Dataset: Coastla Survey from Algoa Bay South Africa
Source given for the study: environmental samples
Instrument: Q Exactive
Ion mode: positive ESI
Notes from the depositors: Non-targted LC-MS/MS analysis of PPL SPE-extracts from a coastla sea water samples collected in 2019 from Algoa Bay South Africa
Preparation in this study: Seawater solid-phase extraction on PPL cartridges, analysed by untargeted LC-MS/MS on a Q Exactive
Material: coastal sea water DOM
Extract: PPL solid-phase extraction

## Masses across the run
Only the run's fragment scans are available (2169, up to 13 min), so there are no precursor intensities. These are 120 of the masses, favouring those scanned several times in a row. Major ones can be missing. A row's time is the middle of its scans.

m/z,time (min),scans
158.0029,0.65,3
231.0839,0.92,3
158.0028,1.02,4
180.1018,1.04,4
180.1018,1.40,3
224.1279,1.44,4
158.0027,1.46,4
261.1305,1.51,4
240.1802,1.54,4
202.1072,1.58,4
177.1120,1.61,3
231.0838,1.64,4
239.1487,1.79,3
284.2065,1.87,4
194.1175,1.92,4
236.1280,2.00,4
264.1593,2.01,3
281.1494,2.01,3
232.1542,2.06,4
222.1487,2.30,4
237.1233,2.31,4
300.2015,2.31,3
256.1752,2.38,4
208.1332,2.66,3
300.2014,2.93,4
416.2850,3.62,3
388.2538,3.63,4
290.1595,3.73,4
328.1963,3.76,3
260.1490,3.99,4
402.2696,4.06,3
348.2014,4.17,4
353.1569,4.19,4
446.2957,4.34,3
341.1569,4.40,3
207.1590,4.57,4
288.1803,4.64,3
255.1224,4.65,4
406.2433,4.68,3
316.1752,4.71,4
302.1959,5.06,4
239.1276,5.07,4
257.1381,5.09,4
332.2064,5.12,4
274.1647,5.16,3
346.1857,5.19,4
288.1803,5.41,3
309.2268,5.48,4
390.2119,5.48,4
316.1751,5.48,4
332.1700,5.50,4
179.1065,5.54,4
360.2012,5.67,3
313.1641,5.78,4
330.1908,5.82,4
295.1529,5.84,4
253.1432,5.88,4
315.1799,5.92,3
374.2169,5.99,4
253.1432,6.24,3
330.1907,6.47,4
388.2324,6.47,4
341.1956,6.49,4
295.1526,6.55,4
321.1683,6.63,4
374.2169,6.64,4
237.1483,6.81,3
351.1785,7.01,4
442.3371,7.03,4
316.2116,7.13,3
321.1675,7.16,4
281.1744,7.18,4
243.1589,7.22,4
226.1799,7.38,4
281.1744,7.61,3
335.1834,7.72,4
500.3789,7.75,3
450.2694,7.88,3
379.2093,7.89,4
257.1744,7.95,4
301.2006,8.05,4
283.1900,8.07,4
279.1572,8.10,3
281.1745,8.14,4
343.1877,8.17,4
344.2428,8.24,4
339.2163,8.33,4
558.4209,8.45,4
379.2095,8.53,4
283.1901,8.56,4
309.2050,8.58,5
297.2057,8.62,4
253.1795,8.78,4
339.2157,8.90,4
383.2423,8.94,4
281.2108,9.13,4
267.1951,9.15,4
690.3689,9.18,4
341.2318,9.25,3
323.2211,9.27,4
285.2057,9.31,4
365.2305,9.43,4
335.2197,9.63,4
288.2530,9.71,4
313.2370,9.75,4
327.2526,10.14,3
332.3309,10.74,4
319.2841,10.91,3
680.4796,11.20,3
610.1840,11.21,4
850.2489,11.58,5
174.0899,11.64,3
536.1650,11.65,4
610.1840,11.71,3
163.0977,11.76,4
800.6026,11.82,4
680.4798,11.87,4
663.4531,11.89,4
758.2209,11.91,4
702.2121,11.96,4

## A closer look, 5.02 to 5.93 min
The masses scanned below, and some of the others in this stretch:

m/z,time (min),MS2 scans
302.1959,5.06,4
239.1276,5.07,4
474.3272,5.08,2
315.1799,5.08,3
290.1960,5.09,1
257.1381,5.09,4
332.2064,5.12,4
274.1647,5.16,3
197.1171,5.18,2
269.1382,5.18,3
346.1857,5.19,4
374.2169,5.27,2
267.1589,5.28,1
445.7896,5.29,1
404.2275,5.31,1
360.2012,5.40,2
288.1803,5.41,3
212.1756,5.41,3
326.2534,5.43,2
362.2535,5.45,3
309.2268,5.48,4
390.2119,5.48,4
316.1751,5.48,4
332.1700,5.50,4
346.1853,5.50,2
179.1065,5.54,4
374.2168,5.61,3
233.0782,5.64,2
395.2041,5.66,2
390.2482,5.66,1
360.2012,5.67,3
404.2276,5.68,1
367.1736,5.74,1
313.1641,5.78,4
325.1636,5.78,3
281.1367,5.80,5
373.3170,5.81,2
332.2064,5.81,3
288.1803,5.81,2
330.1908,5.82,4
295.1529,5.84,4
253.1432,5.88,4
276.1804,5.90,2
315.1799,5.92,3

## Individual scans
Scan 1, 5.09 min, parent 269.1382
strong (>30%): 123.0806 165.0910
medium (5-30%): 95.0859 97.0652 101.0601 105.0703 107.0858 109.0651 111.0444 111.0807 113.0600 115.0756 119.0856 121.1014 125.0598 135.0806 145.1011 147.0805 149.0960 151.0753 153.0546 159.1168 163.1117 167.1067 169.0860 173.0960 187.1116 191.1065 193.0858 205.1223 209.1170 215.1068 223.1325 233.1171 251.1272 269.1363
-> Composition C14H21O5+; not identified further. Estimated probability 0.99.
Annotated peaks:
m/z 269.1363 C14H21O5+ precursor
m/z 233.1171 C14H17O3+ (2 H2O lost)
m/z 223.1325 C13H19O3+ (CH2O2 lost)
m/z 215.1068 C14H15O2+ (3 H2O lost)
m/z 209.1170 C12H17O3+ (C2H4O2 lost)
m/z 205.1223 C13H17O2+ (CH2O2 + H2O lost)
m/z 193.0858 C11H13O3+ (C3H8O2 lost)
m/z 191.1065 C12H15O2+ (C2H6O3 lost)
m/z 187.1116 C13H15O+
m/z 173.0960 C12H13O+
m/z 169.0860 C9H13O3+
m/z 167.1067 C10H15O2+
m/z 165.0910 C10H13O2+
m/z 163.1117 C11H15O+
m/z 159.1168 C12H15+
m/z 153.0546 C8H9O3+
m/z 151.0753 C9H11O2+
m/z 149.0960 C10H13O+
m/z 147.0805 C10H11O+
m/z 145.1011 C11H13+
m/z 135.0806 C9H11O+
m/z 125.0598 C7H9O2+
m/z 119.0856 C9H11+
m/z 115.0756 C6H11O2+
m/z 113.0600 C6H9O2+
m/z 111.0807 C7H11O+
m/z 111.0444 C6H7O2+
m/z 109.0651 C7H9O+
m/z 107.0858 C8H11+
m/z 105.0703 C8H9+
m/z 101.0601 C5H9O2+
m/z 97.0652 C6H9O+
m/z 95.0859 C7H11+

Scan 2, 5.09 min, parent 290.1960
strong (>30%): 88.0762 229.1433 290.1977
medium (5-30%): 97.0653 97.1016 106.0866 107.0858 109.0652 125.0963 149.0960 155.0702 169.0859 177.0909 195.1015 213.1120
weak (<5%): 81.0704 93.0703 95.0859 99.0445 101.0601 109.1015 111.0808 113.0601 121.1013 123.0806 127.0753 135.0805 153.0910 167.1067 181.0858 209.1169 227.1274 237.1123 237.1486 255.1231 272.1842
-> Ion C14H28NO5+, likely [M+H]+ of C14H27NO5; structure open. Estimated probability 0.84.
Candidates for C14H27NO5 [M+H]+, with the chance of each:
O=C(O)CCCCCCCCC(=O)OCCNCCO (in silico), p=8%
10-[bis(2-hydroxyethyl)amino]-10-oxodecanoic acid, O=C(O)CCCCCCCCC(=O)N(CCO)CCO (in silico), p=7%
something else, p=85%
Annotated peaks:
m/z 290.1977 C14H28NO5+ precursor
m/z 229.1433 C12H21O4+ (C2H7NO lost)
m/z 213.1120 C11H17O4+
m/z 195.1015 C11H15O3+
m/z 177.0909 C11H13O2+
m/z 155.0702 C8H11O3+
m/z 153.0910 C9H13O2+
m/z 149.0960 C10H13O+
m/z 135.0805 C9H11O+
m/z 125.0963 C8H13O+
m/z 109.0652 C7H9O+
m/z 107.0858 C8H11+
m/z 106.0866 C4H12NO2+
m/z 99.0445 C5H7O2+
m/z 97.1016 C7H13+
m/z 97.0653 C6H9O+
m/z 88.0762 C4H10NO+

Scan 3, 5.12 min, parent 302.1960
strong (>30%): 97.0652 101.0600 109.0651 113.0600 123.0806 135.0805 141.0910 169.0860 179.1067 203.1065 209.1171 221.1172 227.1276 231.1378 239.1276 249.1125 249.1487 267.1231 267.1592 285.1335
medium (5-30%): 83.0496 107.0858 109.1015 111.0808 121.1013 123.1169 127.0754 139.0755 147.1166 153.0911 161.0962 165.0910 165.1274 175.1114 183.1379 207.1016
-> Ion C15H28NO5+, likely [M+NH4]+ of C15H24O5; structure open. Estimated probability 0.93.
Annotated peaks:
m/z 267.1592 C15H23O4+ (H2O + NH3 lost)
m/z 249.1487 C15H21O3+ (2 H2O + NH3 lost)
m/z 239.1276 C13H19O4+
m/z 231.1378 C15H19O2+
m/z 227.1276 C12H19O4+ (C3H9NO lost)
m/z 221.1172 C13H17O3+
m/z 209.1171 C12H17O3+
m/z 207.1016 C12H15O3+
m/z 203.1065 C13H15O2+
m/z 183.1379 C11H19O2+
m/z 175.1114 C12H15O+
m/z 169.0860 C9H13O3+
m/z 165.1274 C11H17O+
m/z 165.0910 C10H13O2+
m/z 161.0962 C11H13O+
m/z 153.0911 C9H13O2+
m/z 147.1166 C11H15+
m/z 141.0910 C8H13O2+
m/z 139.0755 C8H11O2+
m/z 135.0805 C9H11O+
m/z 127.0754 C7H11O2+
m/z 123.1169 C9H15+
m/z 113.0600 C6H9O2+
m/z 111.0808 C7H11O+
m/z 109.1015 C8H13+
m/z 109.0651 C7H9O+
m/z 107.0858 C8H11+
m/z 101.0600 C5H9O2+
m/z 97.0652 C6H9O+
m/z 83.0496 C5H7O+

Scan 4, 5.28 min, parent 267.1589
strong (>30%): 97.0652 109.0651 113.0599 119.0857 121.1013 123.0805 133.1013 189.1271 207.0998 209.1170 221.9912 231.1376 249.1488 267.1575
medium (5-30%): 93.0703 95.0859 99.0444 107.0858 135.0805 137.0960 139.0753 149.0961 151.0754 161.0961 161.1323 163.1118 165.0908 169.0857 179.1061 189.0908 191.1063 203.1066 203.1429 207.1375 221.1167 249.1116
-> Losses from the precursor: H2O to 249.1488, 2 H2O to 231.1376, C2H4O2 to 207.1375, CH2O2 + H2O to 203.1429. By mass alone: 163.1118 C11H15O+, 161.1323 C12H17+, 161.0961 C11H13O+, 149.0961 C10H13O+, 135.0805 C9H11O+, 133.1013 C10H13+, 119.0857 C9H11+, 113.0599 C6H9O2+, 109.0651 C7H9O+, 107.0858 C8H11+, 99.0444 C5H7O2+, 97.0652 C6H9O+, 95.0859 C7H11+, 93.0703 C7H9+.

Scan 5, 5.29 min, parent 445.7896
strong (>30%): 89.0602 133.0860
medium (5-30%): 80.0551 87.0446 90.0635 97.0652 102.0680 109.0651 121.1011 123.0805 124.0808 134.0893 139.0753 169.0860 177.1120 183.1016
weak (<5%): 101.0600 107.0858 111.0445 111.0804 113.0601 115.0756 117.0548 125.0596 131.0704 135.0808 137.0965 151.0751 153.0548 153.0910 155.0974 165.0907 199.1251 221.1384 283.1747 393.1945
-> By mass alone: 133.0860 C6H13O3+, 109.0651 C7H9O+, 97.0652 C6H9O+, 89.0602 C4H9O2+, 87.0446 C4H7O2+. Often a marker: 133.0860 (polyethylene glycol unit), 89.0602 (polyethylene glycol unit); isomers are possible.

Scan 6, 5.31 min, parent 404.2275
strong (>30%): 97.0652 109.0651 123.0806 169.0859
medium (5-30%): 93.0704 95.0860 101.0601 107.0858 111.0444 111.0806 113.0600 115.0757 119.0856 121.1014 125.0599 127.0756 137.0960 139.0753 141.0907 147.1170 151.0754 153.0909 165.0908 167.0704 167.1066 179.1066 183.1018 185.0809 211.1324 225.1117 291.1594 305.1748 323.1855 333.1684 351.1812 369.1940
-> Ranked ion formulas (unconfirmed): C19H34NO8+ 0.89. If right, neutral C19H30O8, [M+NH4]+. Assuming C19H34NO8+: fragments: 351.1812 C19H27O6+, 323.1855 C18H27O5+, 305.1748 C18H25O4+, 291.1594 C17H23O4+, 225.1117 C12H17O4+, 211.1324 C12H19O3+, 185.0809 C9H13O4+, 183.1018 C10H15O3+, 179.1066 C11H15O2+, 169.0859 C9H13O3+, 167.1066 C10H15O2+, 167.0704 C9H11O3+, 165.0908 C10H13O2+, 153.0909 C9H13O2+, 151.0754 C9H11O2+, 147.1170 C11H15+, 141.0907 C8H13O2+, 139.0753 C8H11O2+, 127.0756 C7H11O2+, 125.0599 C7H9O2+, 119.0856 C9H11+, 115.0757 C6H11O2+, 113.0600 C6H9O2+, 111.0806 C7H11O+, 111.0444 C6H7O2+, 109.0651 C7H9O+, 107.0858 C8H11+, 101.0601 C5H9O2+, 97.0652 C6H9O+, 95.0860 C7H11+, 93.0704 C7H9+.

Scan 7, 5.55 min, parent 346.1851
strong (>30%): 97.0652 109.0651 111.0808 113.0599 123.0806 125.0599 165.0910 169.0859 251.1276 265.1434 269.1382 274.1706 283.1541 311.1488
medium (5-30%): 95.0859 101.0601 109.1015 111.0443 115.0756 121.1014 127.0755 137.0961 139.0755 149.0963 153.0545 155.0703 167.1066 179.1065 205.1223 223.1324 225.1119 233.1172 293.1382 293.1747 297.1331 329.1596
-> Losses from the precursor: NH3 to 329.1596, H2O + NH3 to 311.1488. Ranked ion formulas (unconfirmed): C16H28NO7+ 0.69. If right, neutral C16H24O7, [M+NH4]+. Assuming C16H28NO7+: assigned ions: 329.1596 C16H25O7+, 311.1488 C16H23O6+, 297.1331 C15H21O6+, 293.1382 C16H21O5+, 283.1541 C15H23O5+, 269.1382 C14H21O5+, 265.1434 C15H21O4+, 251.1276 C14H19O4+, 233.1172 C14H17O3+, 225.1119 C12H17O4+, 223.1324 C13H19O3+, 205.1223 C13H17O2+, 179.1065 C11H15O2+, 169.0859 C9H13O3+, 167.1066 C10H15O2+, 165.0910 C10H13O2+, 155.0703 C8H11O3+, 153.0545 C8H9O3+, 149.0963 C10H13O+, 139.0755 C8H11O2+, 127.0755 C7H11O2+, 125.0599 C7H9O2+, 115.0756 C6H11O2+, 113.0599 C6H9O2+, 111.0808 C7H11O+, 111.0443 C6H7O2+, 109.1015 C8H13+, 109.0651 C7H9O+, 101.0601 C5H9O2+, 97.0652 C6H9O+, 95.0859 C7H11+.

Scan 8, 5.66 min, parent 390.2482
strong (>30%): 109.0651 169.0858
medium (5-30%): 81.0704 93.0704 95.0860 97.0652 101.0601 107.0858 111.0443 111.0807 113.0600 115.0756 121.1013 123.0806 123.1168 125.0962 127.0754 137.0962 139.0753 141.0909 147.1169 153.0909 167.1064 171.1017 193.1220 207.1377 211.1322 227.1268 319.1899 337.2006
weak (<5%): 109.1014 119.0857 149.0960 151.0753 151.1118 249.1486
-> Ion C19H36NO7+, likely [M+NH4]+ of C19H32O7; structure open. Estimated probability 0.95.
Annotated peaks:
m/z 337.2006 C19H29O5+ (2 H2O + NH3 lost)
m/z 207.1377 C13H19O2+
m/z 193.1220 C12H17O2+
m/z 171.1017 C9H15O3+
m/z 169.0858 C9H13O3+
m/z 167.1064 C10H15O2+
m/z 153.0909 C9H13O2+
m/z 151.1118 C10H15O+
m/z 151.0753 C9H11O2+
m/z 149.0960 C10H13O+
m/z 147.1169 C11H15+
m/z 141.0909 C8H13O2+
m/z 139.0753 C8H11O2+
m/z 127.0754 C7H11O2+
m/z 125.0962 C8H13O+
m/z 123.1168 C9H15+
m/z 119.0857 C9H11+
m/z 115.0756 C6H11O2+
m/z 113.0600 C6H9O2+
m/z 111.0807 C7H11O+
m/z 111.0443 C6H7O2+
m/z 109.1014 C8H13+
m/z 109.0651 C7H9O+
m/z 107.0858 C8H11+
m/z 101.0601 C5H9O2+
m/z 97.0652 C6H9O+
m/z 95.0860 C7H11+
m/z 93.0704 C7H9+
m/z 81.0704 C6H9+

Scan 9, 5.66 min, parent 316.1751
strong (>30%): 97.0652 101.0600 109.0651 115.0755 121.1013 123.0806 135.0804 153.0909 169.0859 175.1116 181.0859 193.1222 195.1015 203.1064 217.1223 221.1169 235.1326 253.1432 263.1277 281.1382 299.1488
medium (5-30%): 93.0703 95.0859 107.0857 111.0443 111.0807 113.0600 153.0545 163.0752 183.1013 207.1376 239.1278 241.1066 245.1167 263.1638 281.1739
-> Ion C15H26NO6+, likely [M+NH4]+ of C15H22O6; structure open. Estimated probability 0.99.
Annotated peaks:
m/z 299.1488 C15H23O6+ (NH3 lost)
m/z 281.1382 C15H21O5+ (H2O + NH3 lost)
m/z 263.1277 C15H19O4+ (2 H2O + NH3 lost)
m/z 253.1432 C14H21O4+ (CH5NO2 lost)
m/z 245.1167 C15H17O3+
m/z 241.1066 C12H17O5+ (C3H9NO lost)
m/z 239.1278 C13H19O4+ (C2H7NO2 lost)
m/z 235.1326 C14H19O3+
m/z 221.1169 C13H17O3+
m/z 217.1223 C14H17O2+
m/z 207.1376 C13H19O2+
m/z 203.1064 C13H15O2+
m/z 195.1015 C11H15O3+
m/z 193.1222 C12H17O2+
m/z 183.1013 C10H15O3+
m/z 181.0859 C10H13O3+
m/z 175.1116 C12H15O+
m/z 169.0859 C9H13O3+
m/z 163.0752 C10H11O2+
m/z 153.0909 C9H13O2+
m/z 153.0545 C8H9O3+
m/z 135.0804 C9H11O+
m/z 115.0755 C6H11O2+
m/z 113.0600 C6H9O2+
m/z 111.0807 C7H11O+
m/z 111.0443 C6H7O2+
m/z 109.0651 C7H9O+
m/z 107.0857 C8H11+
m/z 101.0600 C5H9O2+
m/z 97.0652 C6H9O+
m/z 95.0859 C7H11+
m/z 93.0703 C7H9+

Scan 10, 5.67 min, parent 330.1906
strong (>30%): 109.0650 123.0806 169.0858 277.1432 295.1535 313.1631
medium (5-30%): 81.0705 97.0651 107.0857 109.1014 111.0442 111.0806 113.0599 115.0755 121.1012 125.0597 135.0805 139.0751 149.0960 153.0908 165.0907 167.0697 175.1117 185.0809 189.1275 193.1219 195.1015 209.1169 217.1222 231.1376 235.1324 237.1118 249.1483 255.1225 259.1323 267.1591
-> Ion C16H28NO6+, likely [M+NH4]+ of C16H24O6; structure open. Estimated probability 0.98.
Annotated peaks:
m/z 295.1535 C16H23O5+ (H2O + NH3 lost)
m/z 277.1432 C16H21O4+ (2 H2O + NH3 lost)
m/z 267.1591 C15H23O4+ (CH5NO2 lost)
m/z 255.1225 C13H19O5+ (C3H9NO lost)
m/z 249.1483 C15H21O3+
m/z 237.1118 C13H17O4+
m/z 235.1324 C14H19O3+
m/z 231.1376 C15H19O2+
m/z 217.1222 C14H17O2+
m/z 209.1169 C12H17O3+
m/z 195.1015 C11H15O3+
m/z 193.1219 C12H17O2+
m/z 189.1275 C13H17O+
m/z 185.0809 C9H13O4+
m/z 175.1117 C12H15O+
m/z 169.0858 C9H13O3+
m/z 167.0697 C9H11O3+
m/z 165.0907 C10H13O2+
m/z 153.0908 C9H13O2+
m/z 149.0960 C10H13O+
m/z 139.0751 C8H11O2+
m/z 135.0805 C9H11O+
m/z 125.0597 C7H9O2+
m/z 115.0755 C6H11O2+
m/z 113.0599 C6H9O2+
m/z 111.0806 C7H11O+
m/z 111.0442 C6H7O2+
m/z 109.1014 C8H13+
m/z 109.0650 C7H9O+
m/z 107.0857 C8H11+
m/z 97.0651 C6H9O+
m/z 81.0705 C6H9+

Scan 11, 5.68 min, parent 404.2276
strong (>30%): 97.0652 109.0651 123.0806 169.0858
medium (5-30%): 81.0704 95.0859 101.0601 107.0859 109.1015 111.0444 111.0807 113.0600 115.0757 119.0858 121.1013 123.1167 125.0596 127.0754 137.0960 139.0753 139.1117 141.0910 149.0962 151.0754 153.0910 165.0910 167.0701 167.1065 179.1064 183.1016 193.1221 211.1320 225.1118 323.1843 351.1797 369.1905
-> Ion C19H34NO8+; neutral C19H30O8, RDBE 5; structure open.
Annotated peaks:
m/z 369.1905 C19H29O7+ (H2O + NH3 lost)
m/z 225.1118 C12H17O4+
m/z 193.1221 C12H17O2+
m/z 183.1016 C10H15O3+
m/z 179.1064 C11H15O2+
m/z 169.0858 C9H13O3+
m/z 167.1065 C10H15O2+
m/z 167.0701 C9H11O3+
m/z 165.0910 C10H13O2+
m/z 153.0910 C9H13O2+
m/z 151.0754 C9H11O2+
m/z 149.0962 C10H13O+
m/z 141.0910 C8H13O2+
m/z 139.1117 C9H15O+
m/z 139.0753 C8H11O2+
m/z 127.0754 C7H11O2+
m/z 125.0596 C7H9O2+
m/z 123.1167 C9H15+
m/z 119.0858 C9H11+
m/z 115.0757 C6H11O2+
m/z 113.0600 C6H9O2+
m/z 111.0807 C7H11O+
m/z 111.0444 C6H7O2+
m/z 109.1015 C8H13+
m/z 109.0651 C7H9O+
m/z 107.0859 C8H11+
m/z 101.0601 C5H9O2+
m/z 97.0652 C6H9O+
m/z 95.0859 C7H11+
m/z 81.0704 C6H9+

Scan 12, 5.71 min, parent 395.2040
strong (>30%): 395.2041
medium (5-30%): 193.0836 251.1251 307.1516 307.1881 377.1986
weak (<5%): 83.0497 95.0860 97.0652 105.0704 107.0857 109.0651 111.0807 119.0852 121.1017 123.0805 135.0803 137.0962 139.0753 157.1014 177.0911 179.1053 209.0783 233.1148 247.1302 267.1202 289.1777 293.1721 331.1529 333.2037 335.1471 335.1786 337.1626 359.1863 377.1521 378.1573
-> Appears at about the same time as scan 8, and the two masses fit one molecule, C19H32O7, as [M+NH4]+ there and [M+Na]+ here. That would make the ion C19H32NaO7+.
Annotated peaks:
m/z 395.2041 C19H32NaO7+ precursor
m/z 337.1626 C16H26NaO6+ (C3H6O lost)
m/z 335.1471 C16H24NaO6+ (C3H8O lost)
m/z 333.2037 C18H30NaO4+ (CH2O3 lost)
m/z 307.1881 C16H28NaO4+ (C3H4O3 lost)
m/z 307.1516 C15H24NaO5+ (C4H8O2 lost)
m/z 293.1721 C15H26NaO4+
m/z 289.1777 C16H26NaO3+
m/z 267.1202 C12H20NaO5+
m/z 251.1251 C12H20NaO4+
m/z 247.1302 C13H20NaO3+
m/z 233.1148 C12H18NaO3+
m/z 209.0783 C9H14NaO4+
m/z 193.0836 C9H14NaO3+
m/z 179.1053 C9H16NaO2+
m/z 177.0911 C11H13O2+
m/z 157.1014 C12H13+
m/z 139.0753 C8H11O2+
m/z 135.0803 C9H11O+
m/z 119.0852 C9H11+
m/z 111.0807 C7H11O+
m/z 109.0651 C7H9O+
m/z 107.0857 C8H11+
m/z 105.0704 C8H9+
m/z 97.0652 C6H9O+
m/z 95.0860 C7H11+
m/z 83.0497 C5H7O+

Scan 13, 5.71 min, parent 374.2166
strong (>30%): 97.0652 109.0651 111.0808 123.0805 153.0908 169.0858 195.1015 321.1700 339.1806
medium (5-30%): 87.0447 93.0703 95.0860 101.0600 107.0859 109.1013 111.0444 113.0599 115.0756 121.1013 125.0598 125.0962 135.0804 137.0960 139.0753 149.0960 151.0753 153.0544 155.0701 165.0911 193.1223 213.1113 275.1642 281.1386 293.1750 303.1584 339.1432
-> Ion C18H32NO7+, likely [M+NH4]+ of C18H28O7; structure open. Estimated probability 0.96.
Annotated peaks:
m/z 339.1806 C18H27O6+ (H2O + NH3 lost)
m/z 321.1700 C18H25O5+ (2 H2O + NH3 lost)
m/z 293.1750 C17H25O4+
m/z 281.1386 C15H21O5+
m/z 275.1642 C17H23O3+
m/z 195.1015 C11H15O3+
m/z 193.1223 C12H17O2+
m/z 169.0858 C9H13O3+
m/z 165.0911 C10H13O2+
m/z 155.0701 C8H11O3+
m/z 153.0908 C9H13O2+
m/z 153.0544 C8H9O3+
m/z 151.0753 C9H11O2+
m/z 149.0960 C10H13O+
m/z 139.0753 C8H11O2+
m/z 135.0804 C9H11O+
m/z 125.0962 C8H13O+
m/z 125.0598 C7H9O2+
m/z 115.0756 C6H11O2+
m/z 113.0599 C6H9O2+
m/z 111.0808 C7H11O+
m/z 111.0444 C6H7O2+
m/z 109.1013 C8H13+
m/z 109.0651 C7H9O+
m/z 107.0859 C8H11+
m/z 101.0600 C5H9O2+
m/z 97.0652 C6H9O+
m/z 95.0860 C7H11+
m/z 93.0703 C7H9+
m/z 87.0447 C4H7O2+

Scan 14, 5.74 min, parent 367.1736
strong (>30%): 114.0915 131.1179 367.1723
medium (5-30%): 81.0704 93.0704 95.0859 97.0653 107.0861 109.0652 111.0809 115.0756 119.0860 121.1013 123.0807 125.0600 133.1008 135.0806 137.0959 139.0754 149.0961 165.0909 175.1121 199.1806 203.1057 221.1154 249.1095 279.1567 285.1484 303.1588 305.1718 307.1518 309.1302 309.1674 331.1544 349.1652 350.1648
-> Losses from the precursor: 2 H2O to 331.1544, CH2O2 + H2O to 303.1588, C6H10O4 to 221.1154. By mass alone: 149.0961 C10H13O+, 135.0806 C9H11O+, 131.1179 C6H15N2O+, 125.0600 C7H9O2+, 119.0860 C9H11+, 115.0756 C6H11O2+, 114.0915 C6H12NO+, 111.0809 C7H11O+, 109.0652 C7H9O+, 107.0861 C8H11+, 97.0653 C6H9O+, 95.0859 C7H11+, 93.0704 C7H9+, 81.0704 C6H9+. Ranked ion formulas (unconfirmed): C18H24N4NaO3+ 0.08.

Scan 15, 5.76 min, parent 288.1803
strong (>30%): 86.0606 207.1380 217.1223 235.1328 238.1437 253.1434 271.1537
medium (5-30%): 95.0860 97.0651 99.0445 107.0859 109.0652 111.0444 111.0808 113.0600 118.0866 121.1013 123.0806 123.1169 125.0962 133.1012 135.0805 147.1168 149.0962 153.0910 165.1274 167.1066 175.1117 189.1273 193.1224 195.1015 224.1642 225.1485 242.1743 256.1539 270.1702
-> Composition C14H26NO5+; not identified further. Estimated probability 0.99.
Annotated peaks:
m/z 271.1537 C14H23O5+ (NH3 lost)
m/z 270.1702 C14H24NO4+ (H2O lost)
m/z 256.1539 C13H22NO4+ (CH4O lost)
m/z 253.1434 C14H21O4+ (H2O + NH3 lost)
m/z 238.1437 C13H20NO3+
m/z 235.1328 C14H19O3+ (2 H2O + NH3 lost)
m/z 225.1485 C13H21O3+ (CH5NO2 lost)
m/z 224.1642 C13H22NO2+ (CH2O2 + H2O lost)
m/z 217.1223 C14H17O2+
m/z 207.1380 C13H19O2+
m/z 195.1015 C11H15O3+
m/z 193.1224 C12H17O2+
m/z 189.1273 C13H17O+
m/z 175.1117 C12H15O+
m/z 167.1066 C10H15O2+
m/z 165.1274 C11H17O+
m/z 153.0910 C9H13O2+
m/z 149.0962 C10H13O+
m/z 147.1168 C11H15+
m/z 135.0805 C9H11O+
m/z 133.1012 C10H13+
m/z 125.0962 C8H13O+
m/z 123.1169 C9H15+
m/z 118.0866 C5H12NO2+
m/z 113.0600 C6H9O2+
m/z 111.0808 C7H11O+
m/z 111.0444 C6H7O2+
m/z 109.0652 C7H9O+
m/z 107.0859 C8H11+
m/z 99.0445 C5H7O2+
m/z 97.0651 C6H9O+
m/z 95.0860 C7H11+
m/z 86.0606 C4H8NO+

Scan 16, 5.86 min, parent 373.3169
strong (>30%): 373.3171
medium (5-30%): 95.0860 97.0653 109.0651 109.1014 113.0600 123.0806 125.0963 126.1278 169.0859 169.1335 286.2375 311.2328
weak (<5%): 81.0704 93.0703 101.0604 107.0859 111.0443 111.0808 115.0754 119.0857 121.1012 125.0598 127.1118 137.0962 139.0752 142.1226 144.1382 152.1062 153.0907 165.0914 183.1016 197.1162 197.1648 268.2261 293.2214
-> By mass alone: 169.1335 C9H17N2O+, 165.0914 C10H13O2+, 144.1382 C8H18NO+, 142.1226 C8H16NO+, 127.1118 C8H15O+, 126.1278 C8H16N+, 125.0963 C8H13O+, 125.0598 C7H9O2+, 119.0857 C9H11+, 115.0754 C6H11O2+, 113.0600 C6H9O2+, 111.0808 C7H11O+, 111.0443 C6H7O2+, 109.1014 C8H13+, 109.0651 C7H9O+, 107.0859 C8H11+, 97.0653 C6H9O+, 95.0860 C7H11+, 93.0703 C7H9+, 81.0704 C6H9+. Ranked ion formulas (unconfirmed): C19H41N4O3+ 0.34.

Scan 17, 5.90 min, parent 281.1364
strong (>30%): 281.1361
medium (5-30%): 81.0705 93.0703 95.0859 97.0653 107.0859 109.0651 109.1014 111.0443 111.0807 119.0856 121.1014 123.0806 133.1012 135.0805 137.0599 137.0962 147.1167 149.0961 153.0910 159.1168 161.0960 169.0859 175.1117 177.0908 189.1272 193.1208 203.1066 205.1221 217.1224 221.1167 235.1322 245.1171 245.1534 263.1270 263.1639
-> Ion C13H22NaO5+, likely [M+Na]+ of C13H22O5; structure open. Another ion of the same compound would help confirm this. Estimated probability 0.74.
Annotated peaks:
m/z 281.1361 C13H22NaO5+ precursor
m/z 221.1167 C13H17O3+
m/z 205.1221 C13H17O2+
m/z 203.1066 C13H15O2+
m/z 193.1208 C10H18NaO2+ (C3H4O3 lost)
m/z 189.1272 C13H17O+
m/z 177.0908 C11H13O2+
m/z 175.1117 C12H15O+
m/z 169.0859 C9H13O3+
m/z 161.0960 C11H13O+
m/z 159.1168 C12H15+
m/z 153.0910 C9H13O2+
m/z 149.0961 C10H13O+
m/z 147.1167 C11H15+
m/z 137.0599 C8H9O2+
m/z 135.0805 C9H11O+
m/z 133.1012 C10H13+
m/z 119.0856 C9H11+
m/z 111.0807 C7H11O+
m/z 111.0443 C6H7O2+
m/z 109.1014 C8H13+
m/z 109.0651 C7H9O+
m/z 107.0859 C8H11+
m/z 97.0653 C6H9O+
m/z 95.0859 C7H11+
m/z 93.0703 C7H9+
m/z 81.0705 C6H9+

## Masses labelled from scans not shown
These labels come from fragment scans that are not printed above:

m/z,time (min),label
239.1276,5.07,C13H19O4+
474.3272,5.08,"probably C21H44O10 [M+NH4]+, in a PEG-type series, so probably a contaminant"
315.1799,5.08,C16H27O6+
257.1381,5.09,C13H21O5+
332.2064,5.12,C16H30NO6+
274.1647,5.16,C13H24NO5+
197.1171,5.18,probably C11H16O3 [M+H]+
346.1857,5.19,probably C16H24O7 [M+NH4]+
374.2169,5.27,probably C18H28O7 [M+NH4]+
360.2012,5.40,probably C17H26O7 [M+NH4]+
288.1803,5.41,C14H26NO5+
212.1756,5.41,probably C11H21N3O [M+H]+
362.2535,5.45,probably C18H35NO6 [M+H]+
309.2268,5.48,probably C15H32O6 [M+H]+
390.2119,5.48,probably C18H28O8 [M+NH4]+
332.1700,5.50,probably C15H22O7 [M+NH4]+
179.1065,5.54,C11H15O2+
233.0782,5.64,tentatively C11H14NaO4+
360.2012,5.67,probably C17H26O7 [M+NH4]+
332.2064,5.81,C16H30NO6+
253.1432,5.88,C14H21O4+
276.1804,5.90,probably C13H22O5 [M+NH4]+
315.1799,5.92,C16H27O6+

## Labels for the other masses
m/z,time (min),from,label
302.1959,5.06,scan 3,probably C15H24O5 [M+NH4]+
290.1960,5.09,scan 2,probably C14H27NO5 [M+H]+
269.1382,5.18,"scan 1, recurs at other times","C14H21O5+ (perhaps background, or a peak's tail)"
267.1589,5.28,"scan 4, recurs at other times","no label (perhaps background, or a peak's tail)"
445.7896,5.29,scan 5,no label
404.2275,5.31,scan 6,no label
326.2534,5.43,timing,probably [M+NH4]+ of the molecule that gives 309.2268 (C15H32O6)
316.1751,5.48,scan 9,probably C15H22O6 [M+NH4]+
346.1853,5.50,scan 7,no label
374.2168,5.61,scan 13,probably C18H28O7 [M+NH4]+
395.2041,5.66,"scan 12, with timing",probably [M+Na]+ of the molecule that gives 390.2482 (C19H32O7)
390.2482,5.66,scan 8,probably C19H32O7 [M+NH4]+
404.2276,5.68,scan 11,C19H34NO8+
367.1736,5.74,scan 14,no label
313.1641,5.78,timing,probably [M+H]+ of the molecule that gives 330.1908 (C16H24O6)
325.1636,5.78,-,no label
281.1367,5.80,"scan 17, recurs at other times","probably C13H22O5 [M+Na]+ (perhaps background, or a peak's tail)"
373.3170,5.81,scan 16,no label
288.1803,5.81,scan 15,C14H26NO5+
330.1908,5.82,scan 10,probably C16H24O6 [M+NH4]+
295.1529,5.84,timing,probably [M+H-H2O]+ of the molecule that gives 330.1908 (C16H24O6)

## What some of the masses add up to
- At 5.48 min, 2 masses probably come from one molecule, C15H32O6: 309.2268 [M+H]+ and 326.2534 [M+NH4]+.
- At 5.66 min, 2 masses probably come from one molecule, C19H32O7: 390.2482 [M+NH4]+ and 395.2041 [M+Na]+.
- At 5.82 min, 3 masses probably come from one molecule, C16H24O6: 330.1908 [M+NH4]+, 313.1641 [M+H]+ and 295.1529 [M+H-H2O]+.